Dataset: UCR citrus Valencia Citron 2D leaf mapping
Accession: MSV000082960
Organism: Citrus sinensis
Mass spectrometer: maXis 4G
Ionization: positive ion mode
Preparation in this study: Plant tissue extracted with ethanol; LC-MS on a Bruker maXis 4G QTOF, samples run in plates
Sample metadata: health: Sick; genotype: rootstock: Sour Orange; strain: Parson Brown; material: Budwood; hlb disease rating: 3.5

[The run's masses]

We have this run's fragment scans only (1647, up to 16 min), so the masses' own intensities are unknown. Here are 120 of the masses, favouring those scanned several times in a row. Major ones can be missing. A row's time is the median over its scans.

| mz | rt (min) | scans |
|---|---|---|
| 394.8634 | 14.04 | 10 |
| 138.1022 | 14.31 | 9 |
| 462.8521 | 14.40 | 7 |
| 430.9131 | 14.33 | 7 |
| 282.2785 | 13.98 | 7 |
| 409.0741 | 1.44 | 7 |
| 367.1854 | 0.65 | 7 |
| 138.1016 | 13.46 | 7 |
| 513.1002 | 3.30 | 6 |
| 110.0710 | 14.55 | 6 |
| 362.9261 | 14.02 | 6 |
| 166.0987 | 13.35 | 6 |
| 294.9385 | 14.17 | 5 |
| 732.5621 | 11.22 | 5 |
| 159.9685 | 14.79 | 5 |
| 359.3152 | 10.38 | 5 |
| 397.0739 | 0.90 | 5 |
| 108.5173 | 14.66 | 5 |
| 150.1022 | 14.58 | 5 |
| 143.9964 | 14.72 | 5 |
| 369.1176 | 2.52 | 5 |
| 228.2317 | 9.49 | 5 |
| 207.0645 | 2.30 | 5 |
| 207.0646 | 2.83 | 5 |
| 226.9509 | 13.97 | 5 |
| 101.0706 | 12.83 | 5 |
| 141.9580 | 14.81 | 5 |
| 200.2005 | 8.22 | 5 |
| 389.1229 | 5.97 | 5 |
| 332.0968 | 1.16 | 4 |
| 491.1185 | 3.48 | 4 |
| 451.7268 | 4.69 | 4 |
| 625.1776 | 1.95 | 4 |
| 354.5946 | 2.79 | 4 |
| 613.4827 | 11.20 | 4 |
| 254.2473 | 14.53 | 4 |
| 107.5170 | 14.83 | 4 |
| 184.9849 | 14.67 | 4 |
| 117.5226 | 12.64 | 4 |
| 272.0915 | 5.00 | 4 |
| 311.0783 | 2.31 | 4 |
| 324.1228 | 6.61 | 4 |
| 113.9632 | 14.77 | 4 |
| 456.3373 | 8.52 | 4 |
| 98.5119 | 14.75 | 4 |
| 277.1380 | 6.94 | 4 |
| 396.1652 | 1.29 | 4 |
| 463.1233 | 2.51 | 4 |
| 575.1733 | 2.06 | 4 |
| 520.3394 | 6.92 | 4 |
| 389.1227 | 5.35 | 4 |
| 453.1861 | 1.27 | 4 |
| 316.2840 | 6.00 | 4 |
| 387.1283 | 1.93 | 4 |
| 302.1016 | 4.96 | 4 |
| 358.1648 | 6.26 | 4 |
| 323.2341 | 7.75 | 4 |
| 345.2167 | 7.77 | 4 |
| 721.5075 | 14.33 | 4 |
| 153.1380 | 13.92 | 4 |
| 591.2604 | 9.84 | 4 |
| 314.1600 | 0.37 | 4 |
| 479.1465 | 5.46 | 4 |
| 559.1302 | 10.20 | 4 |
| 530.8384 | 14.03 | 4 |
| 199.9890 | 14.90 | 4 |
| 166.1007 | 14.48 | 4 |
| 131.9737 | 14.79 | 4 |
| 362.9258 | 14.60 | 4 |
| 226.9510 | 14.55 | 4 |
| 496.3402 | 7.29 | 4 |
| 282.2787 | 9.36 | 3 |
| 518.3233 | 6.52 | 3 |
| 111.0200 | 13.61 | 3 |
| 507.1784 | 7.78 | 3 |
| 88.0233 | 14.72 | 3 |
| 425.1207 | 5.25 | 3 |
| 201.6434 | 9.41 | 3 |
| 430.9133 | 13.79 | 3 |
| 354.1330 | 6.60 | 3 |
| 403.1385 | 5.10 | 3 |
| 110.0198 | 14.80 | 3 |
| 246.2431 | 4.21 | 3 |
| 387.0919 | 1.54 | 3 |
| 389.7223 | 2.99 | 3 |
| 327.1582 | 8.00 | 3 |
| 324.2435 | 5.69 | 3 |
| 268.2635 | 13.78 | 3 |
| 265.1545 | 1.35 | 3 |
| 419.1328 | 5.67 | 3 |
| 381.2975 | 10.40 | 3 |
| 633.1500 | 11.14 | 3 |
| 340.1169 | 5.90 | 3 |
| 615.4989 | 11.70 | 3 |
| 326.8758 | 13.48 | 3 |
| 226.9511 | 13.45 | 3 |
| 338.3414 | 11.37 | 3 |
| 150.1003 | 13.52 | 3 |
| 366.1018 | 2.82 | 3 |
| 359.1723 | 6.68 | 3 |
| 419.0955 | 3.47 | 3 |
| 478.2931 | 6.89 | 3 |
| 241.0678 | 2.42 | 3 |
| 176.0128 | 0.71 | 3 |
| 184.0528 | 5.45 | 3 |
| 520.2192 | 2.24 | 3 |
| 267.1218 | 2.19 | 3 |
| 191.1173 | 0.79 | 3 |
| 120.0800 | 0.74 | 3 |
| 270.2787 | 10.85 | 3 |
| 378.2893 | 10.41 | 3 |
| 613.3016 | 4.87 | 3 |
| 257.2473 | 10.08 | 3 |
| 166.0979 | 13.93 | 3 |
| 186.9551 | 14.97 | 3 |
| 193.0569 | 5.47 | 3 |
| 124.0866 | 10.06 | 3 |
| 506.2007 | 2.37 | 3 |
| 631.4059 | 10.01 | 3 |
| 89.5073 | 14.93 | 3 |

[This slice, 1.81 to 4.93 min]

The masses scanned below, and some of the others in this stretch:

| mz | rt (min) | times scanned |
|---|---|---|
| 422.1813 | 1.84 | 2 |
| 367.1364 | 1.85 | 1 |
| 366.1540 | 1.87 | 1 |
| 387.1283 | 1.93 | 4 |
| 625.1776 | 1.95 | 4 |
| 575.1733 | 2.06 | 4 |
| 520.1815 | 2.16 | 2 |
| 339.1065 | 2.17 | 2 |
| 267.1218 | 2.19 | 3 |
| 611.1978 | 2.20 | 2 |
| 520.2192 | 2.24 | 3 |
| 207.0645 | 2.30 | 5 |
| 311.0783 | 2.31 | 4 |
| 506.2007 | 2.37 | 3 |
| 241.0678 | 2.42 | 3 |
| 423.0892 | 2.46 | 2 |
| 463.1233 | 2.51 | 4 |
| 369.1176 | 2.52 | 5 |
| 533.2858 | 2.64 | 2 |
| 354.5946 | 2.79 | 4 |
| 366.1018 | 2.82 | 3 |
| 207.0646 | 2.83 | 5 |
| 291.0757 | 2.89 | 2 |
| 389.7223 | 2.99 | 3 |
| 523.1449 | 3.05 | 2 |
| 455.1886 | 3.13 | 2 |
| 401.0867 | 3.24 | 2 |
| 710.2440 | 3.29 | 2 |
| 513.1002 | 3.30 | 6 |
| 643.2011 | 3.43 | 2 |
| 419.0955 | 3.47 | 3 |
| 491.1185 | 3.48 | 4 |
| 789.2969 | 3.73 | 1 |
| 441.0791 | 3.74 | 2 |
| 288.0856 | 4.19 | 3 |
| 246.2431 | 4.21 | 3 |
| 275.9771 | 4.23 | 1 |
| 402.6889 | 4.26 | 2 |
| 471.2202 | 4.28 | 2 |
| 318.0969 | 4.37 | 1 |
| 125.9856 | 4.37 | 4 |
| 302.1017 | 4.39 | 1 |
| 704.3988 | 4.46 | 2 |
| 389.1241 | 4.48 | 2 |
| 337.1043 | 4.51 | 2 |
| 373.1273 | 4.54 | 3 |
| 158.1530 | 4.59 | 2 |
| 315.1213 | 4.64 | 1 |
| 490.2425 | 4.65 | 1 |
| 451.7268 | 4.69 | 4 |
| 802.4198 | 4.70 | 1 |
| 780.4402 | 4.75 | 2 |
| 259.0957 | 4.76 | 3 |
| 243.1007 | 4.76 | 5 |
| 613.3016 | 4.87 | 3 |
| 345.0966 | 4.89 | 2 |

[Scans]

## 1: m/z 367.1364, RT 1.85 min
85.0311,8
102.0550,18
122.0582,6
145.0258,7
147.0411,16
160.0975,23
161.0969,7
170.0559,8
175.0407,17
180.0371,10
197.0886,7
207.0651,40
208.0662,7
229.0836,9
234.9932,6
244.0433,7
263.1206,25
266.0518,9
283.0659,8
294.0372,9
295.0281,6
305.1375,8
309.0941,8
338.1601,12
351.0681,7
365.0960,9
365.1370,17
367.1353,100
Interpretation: Tentative composition C16H24NaO8+. A better scan would help confirm this.

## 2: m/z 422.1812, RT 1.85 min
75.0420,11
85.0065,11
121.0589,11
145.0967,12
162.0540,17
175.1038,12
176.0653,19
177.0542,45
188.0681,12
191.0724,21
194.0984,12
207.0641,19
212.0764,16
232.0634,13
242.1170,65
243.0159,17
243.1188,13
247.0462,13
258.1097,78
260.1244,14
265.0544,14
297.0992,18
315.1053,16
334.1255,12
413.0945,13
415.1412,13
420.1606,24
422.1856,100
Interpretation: Neutral losses: C6H12O6 to 242.1170. Formula: undetermined. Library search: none.

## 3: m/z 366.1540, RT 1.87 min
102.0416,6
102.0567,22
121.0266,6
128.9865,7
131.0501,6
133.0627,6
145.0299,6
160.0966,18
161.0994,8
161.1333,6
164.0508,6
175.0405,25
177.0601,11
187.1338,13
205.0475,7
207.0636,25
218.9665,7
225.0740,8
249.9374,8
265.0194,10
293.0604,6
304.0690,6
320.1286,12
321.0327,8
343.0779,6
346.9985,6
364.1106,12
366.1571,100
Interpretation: Tentative composition C18H24NO7+. This spectrum alone may not be enough to confirm it.

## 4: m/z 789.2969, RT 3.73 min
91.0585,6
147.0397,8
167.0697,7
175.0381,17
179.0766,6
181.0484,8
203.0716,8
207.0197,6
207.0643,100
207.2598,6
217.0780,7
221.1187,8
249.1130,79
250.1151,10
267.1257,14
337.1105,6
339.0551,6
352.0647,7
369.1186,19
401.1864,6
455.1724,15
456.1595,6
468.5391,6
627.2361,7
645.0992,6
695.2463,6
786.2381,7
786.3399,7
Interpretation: Likely formula C39H48O17 ([M+H]+, ion C39H49O17+). Estimated probability 0.75.
Possible structures for C39H48O17 [M+H]+ (probability):
- COc1cc(C=CC(=O)OCC2OC(OCC3C(CO)Cc4cc(OC)c(O)c(OC)c4C3c3cc(OC)c(O)c(OC)c3)C(O)C(O)C2O)cc(OC)c1O: 38%
- COc1cc(C=CC(=O)OCC2OC(OCC3C(OC)Cc4cc(OC)c(O)c(OC)c4C3c3cc(OC)c(O)c(OC)c3)C(O)C(O)C2O)cc(OC)c1O: 9%
- COc1cc(C=CC(=O)OCC2OC(OCC3C(Cc4cc(OC)c(O)c(OC)c4)COC3c3cc(OC)c(O)c(OC)c3)C(O)C(O)C2O)cc(OC)c1O: 8%
- none of these: 45%
Assigned peaks:
- 167.0697 C9H11O3+
- 175.0381 C10H7O3+
- 181.0484 C9H9O4+
- 203.0716 C12H11O3+
- 207.0643 C11H11O4+
- 221.1187 C13H17O3+
- 249.1130 C14H17O4+
- 337.1105 C13H21O10+
- 339.0551 C11H15O12+
- 369.1186 C17H21O9+
- 401.1864 C30H25O+

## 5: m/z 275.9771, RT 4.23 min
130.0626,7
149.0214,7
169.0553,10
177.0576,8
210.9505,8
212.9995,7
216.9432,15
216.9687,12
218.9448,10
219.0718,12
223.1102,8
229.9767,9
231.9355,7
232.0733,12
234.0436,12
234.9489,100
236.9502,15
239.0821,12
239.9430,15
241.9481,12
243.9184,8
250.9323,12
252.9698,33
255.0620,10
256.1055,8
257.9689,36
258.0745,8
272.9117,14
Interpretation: Likely inorganic or metal-containing ion. A better scan would help confirm this. Estimated probability 0.76.

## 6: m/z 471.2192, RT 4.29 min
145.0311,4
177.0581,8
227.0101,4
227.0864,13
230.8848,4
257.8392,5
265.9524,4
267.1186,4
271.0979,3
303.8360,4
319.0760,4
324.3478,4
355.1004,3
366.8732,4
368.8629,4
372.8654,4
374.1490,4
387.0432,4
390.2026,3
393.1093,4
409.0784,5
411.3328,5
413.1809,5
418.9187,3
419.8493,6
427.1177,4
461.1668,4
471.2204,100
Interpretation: The ion is C21H36NaO10+. A better scan would help confirm this.

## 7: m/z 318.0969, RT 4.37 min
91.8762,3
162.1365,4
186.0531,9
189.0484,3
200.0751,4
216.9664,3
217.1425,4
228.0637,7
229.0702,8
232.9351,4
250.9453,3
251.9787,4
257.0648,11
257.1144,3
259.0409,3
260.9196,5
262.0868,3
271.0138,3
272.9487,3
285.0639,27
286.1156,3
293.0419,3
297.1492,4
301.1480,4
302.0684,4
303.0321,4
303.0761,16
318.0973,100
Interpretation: Likely formula C16H15NO6 ([M+H]+, ion C16H16NO6+).

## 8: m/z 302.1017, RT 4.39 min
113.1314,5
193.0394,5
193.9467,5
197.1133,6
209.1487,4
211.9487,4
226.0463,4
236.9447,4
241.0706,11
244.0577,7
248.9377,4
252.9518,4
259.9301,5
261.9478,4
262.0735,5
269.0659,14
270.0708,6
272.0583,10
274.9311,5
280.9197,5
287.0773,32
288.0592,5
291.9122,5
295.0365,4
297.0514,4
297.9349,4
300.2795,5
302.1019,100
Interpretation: Tentative composition C16H16NO5+.

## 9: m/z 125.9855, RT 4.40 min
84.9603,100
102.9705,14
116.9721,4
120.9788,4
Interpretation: Probably not a sample metabolite as such: calcium adduct ion, CaC3H4NO2+. Estimated probability 0.65.

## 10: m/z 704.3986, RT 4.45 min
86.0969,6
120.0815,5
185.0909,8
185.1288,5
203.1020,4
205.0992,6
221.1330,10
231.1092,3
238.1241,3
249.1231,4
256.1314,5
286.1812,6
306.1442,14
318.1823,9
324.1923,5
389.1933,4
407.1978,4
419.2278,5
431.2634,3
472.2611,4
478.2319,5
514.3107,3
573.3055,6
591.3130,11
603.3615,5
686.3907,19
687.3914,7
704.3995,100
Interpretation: Likely formula C34H53N7O9 ([M+H]+, ion C34H54N7O9+). A better scan would help confirm this. Estimated probability 0.83.
Assigned peaks:
- 86.0969 C5H12N+
- 120.0815 C8H10N+
- 185.0909 C8H13N2O3+
- 185.1288 C9H17N2O2+
- 205.0992 C16H13+
- 221.1330 C17H17+
- 231.1092 C8H15N4O4+
- 249.1231 C13H17N2O3+
- 407.1978 C24H27N2O4+
- 478.2319 C22H32N5O7+
- 686.3907 C34H52N7O8+ (loss of H2O)
- 704.3995 precursor

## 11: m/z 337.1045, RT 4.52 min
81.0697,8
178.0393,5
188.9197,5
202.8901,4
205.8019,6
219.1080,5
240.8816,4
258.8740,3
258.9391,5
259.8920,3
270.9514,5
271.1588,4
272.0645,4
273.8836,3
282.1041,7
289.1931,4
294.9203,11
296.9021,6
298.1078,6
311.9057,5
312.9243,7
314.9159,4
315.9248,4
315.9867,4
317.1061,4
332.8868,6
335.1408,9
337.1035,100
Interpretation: The ion is C18H18NaO5+. This ion alone may not settle the call.

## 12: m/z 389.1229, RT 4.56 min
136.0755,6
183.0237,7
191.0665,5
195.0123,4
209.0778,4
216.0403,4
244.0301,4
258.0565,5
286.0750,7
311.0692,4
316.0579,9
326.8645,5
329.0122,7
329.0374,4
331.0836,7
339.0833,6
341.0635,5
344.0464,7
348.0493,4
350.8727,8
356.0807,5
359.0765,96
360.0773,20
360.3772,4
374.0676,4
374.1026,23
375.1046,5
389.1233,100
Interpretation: Likely formula C20H20O8 ([M+H]+, ion C20H21O8+). A better scan would help confirm this. Estimated probability 0.80.
Possible structures for C20H20O8 [M+H]+ (probability):
- 3'-Demethylnobiletin, COc1ccc(-c2cc(=O)c3c(OC)c(OC)c(OC)c(OC)c3o2)cc1O: 7%
- 4'-hydroxy-3',5,6,7,8-pentamethoxyflavone, COc1cc(-c2cc(=O)c3c(OC)c(OC)c(OC)c(OC)c3o2)ccc1O: 3%
- none of these: 90%
Assigned peaks:
- 195.0123 C5H7O8+
- 331.0836 C17H15O7+ (loss of C3H6O)
- 339.0833 C19H15O6+
- 341.0635 C18H13O7+
- 359.0765 C18H15O8+ (loss of C2H6)
- 389.1233 precursor

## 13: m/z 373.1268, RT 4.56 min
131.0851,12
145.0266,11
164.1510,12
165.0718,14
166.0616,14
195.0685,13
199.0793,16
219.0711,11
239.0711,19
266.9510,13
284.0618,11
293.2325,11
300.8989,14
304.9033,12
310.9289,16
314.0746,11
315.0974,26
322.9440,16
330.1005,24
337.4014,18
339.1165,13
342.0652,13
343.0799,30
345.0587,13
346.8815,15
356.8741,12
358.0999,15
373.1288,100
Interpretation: The ion is C20H21O7+. A better scan would help confirm this. Much of the strong signal is not assigned to this ion.

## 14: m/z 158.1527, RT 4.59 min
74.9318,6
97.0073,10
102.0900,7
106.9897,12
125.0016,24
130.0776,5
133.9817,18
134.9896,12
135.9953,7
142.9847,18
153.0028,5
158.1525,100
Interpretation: Tentative composition C9H20NO+. A better scan would help confirm this.

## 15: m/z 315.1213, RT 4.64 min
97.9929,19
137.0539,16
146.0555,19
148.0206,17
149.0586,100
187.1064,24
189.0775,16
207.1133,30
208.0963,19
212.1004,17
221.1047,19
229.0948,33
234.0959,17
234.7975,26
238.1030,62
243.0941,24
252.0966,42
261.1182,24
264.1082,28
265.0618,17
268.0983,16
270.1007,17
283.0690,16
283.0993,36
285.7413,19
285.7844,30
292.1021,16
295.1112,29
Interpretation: Tentative composition C18H19O5+. A better scan would help confirm this. Much of the strong signal is not assigned to this ion.

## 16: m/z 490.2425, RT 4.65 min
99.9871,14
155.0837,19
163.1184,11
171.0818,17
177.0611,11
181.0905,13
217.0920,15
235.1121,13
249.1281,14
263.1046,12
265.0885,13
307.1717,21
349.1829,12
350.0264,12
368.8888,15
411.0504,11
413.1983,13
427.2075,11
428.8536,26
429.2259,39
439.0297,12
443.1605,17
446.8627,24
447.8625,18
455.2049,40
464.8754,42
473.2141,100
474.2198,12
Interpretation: Likely formula C26H32O8 ([M+NH4]+, ion C26H36NO8+). A better scan would help confirm this. Estimated probability 0.70.
Possible structures for C26H32O8 [M+NH4]+ (probability):
- CC1(C)OC2CC(=O)OCC23C1CC(O)C1(C)C3CCC2(C)C(c3ccoc3)OC(=O)C3OC321: 27%
- Isoobacunoic acid, CC1(C)OC(CC(=O)O)C2(C)C1CC(=O)C1(C)C2CCC2(C)C(c3ccoc3)OC(=O)C3OC321: 6%
- none of these: 67%
Assigned peaks:
- 171.0818 C12H11O+
- 235.1121 C17H15O+
- 249.1281 C18H17O+
- 263.1046 C18H15O2+
- 307.1717 C21H23O2+
- 349.1829 C16H29O8+
- 413.1983 C24H29O6+ (loss of C2H7NO2)
- 427.2075 C25H31O6+ (loss of CH5NO2)
- 429.2259 C25H33O6+ (loss of CH3NO2)
- 455.2049 C26H31O7+ (loss of H2O + NH3)
- 473.2141 C26H33O8+ (loss of NH3)

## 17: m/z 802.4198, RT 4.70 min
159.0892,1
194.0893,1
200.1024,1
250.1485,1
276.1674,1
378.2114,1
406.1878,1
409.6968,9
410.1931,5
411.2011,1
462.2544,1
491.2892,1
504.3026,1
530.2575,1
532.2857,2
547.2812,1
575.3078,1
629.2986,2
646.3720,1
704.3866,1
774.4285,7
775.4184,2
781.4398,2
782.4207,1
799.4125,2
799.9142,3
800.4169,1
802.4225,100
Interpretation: Likely formula C39H57N9O8 ([M+Na]+, ion C39H57N9NaO8+). This ion alone may not settle the call. Estimated probability 0.89.
Assigned peaks:
- 159.0892 C8H12N2Na+
- 200.1024 C8H14N3O3+
- 774.4285 C38H57N9NaO7+ (loss of CO)
- 802.4225 precursor

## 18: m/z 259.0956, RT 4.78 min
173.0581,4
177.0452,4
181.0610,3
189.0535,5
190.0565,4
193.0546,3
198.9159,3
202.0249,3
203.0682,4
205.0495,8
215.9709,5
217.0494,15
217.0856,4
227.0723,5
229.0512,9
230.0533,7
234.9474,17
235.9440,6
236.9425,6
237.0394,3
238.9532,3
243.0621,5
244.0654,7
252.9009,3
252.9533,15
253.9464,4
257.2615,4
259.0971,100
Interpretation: Tentative composition C15H15O4+. A better scan would help confirm this.

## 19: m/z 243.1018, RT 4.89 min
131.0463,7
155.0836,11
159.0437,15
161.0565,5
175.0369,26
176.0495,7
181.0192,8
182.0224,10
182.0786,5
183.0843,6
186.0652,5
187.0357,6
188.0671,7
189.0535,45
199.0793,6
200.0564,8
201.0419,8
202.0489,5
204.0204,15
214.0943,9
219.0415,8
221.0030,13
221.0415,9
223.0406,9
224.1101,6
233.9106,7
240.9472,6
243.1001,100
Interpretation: The ion is C15H15O3+.

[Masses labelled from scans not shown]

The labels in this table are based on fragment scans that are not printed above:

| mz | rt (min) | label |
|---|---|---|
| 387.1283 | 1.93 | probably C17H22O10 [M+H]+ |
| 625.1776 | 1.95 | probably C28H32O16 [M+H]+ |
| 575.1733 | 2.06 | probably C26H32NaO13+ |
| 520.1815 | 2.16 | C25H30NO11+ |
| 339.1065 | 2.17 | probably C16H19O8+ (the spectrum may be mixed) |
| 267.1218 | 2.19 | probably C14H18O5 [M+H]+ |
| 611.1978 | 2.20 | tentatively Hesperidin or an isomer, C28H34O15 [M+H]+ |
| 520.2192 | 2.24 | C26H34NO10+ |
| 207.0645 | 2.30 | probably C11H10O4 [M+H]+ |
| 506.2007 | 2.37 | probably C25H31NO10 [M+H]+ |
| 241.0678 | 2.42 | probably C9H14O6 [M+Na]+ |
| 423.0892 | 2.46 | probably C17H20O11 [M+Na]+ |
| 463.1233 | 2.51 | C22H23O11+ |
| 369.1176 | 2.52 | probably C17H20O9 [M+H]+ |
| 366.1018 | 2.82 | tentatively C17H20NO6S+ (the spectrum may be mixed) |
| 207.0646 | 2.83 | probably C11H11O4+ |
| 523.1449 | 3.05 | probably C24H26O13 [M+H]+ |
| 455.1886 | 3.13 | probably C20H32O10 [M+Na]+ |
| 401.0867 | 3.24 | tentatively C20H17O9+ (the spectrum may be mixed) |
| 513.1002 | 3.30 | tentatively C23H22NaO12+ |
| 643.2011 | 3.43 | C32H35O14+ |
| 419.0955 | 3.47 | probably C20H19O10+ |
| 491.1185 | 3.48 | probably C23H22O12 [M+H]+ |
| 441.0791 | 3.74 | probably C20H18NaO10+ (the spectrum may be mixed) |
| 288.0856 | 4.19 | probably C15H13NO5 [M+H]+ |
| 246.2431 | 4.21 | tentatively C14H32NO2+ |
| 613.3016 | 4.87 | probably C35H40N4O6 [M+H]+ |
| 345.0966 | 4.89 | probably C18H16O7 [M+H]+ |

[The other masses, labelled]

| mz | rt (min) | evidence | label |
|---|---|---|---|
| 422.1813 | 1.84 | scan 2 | unassigned |
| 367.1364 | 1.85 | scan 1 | tentatively C16H24NaO8+ |
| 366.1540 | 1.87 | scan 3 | tentatively C18H24NO7+ |
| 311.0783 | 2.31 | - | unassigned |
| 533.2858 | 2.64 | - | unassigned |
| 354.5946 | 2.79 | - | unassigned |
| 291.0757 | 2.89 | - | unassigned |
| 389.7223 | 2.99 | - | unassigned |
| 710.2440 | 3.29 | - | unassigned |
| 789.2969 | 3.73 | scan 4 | probably C39H48O17 [M+H]+ |
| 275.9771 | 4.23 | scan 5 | probably an inorganic or metal-containing ion |
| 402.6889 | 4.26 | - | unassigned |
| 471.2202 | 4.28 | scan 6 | probably C21H36NaO10+ |
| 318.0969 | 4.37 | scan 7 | probably C16H15NO6 [M+H]+ |
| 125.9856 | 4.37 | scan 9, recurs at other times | probably a calcium adduct ion (perhaps background, or a peak's tail) |
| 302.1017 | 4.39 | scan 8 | tentatively C16H16NO5+ |
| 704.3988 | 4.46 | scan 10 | probably C34H53N7O9 [M+H]+ |
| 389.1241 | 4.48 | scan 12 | probably C20H20O8 [M+H]+ |
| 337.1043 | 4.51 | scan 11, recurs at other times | probably C18H18NaO5+ (perhaps background, or a peak's tail) |
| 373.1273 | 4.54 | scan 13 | probably C20H21O7+ (the spectrum may be mixed) |
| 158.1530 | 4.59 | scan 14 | tentatively C9H20NO+ |
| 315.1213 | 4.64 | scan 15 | tentatively C18H19O5+ (the spectrum may be mixed) |
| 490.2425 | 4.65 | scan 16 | probably C26H32O8 [M+NH4]+ |
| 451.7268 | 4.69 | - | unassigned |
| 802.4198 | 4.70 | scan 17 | probably C39H57N9O8 [M+Na]+ |
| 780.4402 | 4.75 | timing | probably [M+H]+ of the molecule that gives 802.4198 (C39H57N9O8) |
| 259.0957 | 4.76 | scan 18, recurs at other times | tentatively C15H15O4+ (perhaps background, or a peak's tail) |
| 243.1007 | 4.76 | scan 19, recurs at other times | probably C15H15O3+ (perhaps background, or a peak's tail) |

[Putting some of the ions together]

- At 4.70 min, 2 masses probably come from one molecule, C39H57N9O8: 802.4198 [M+Na]+ and 780.4402 [M+H]+.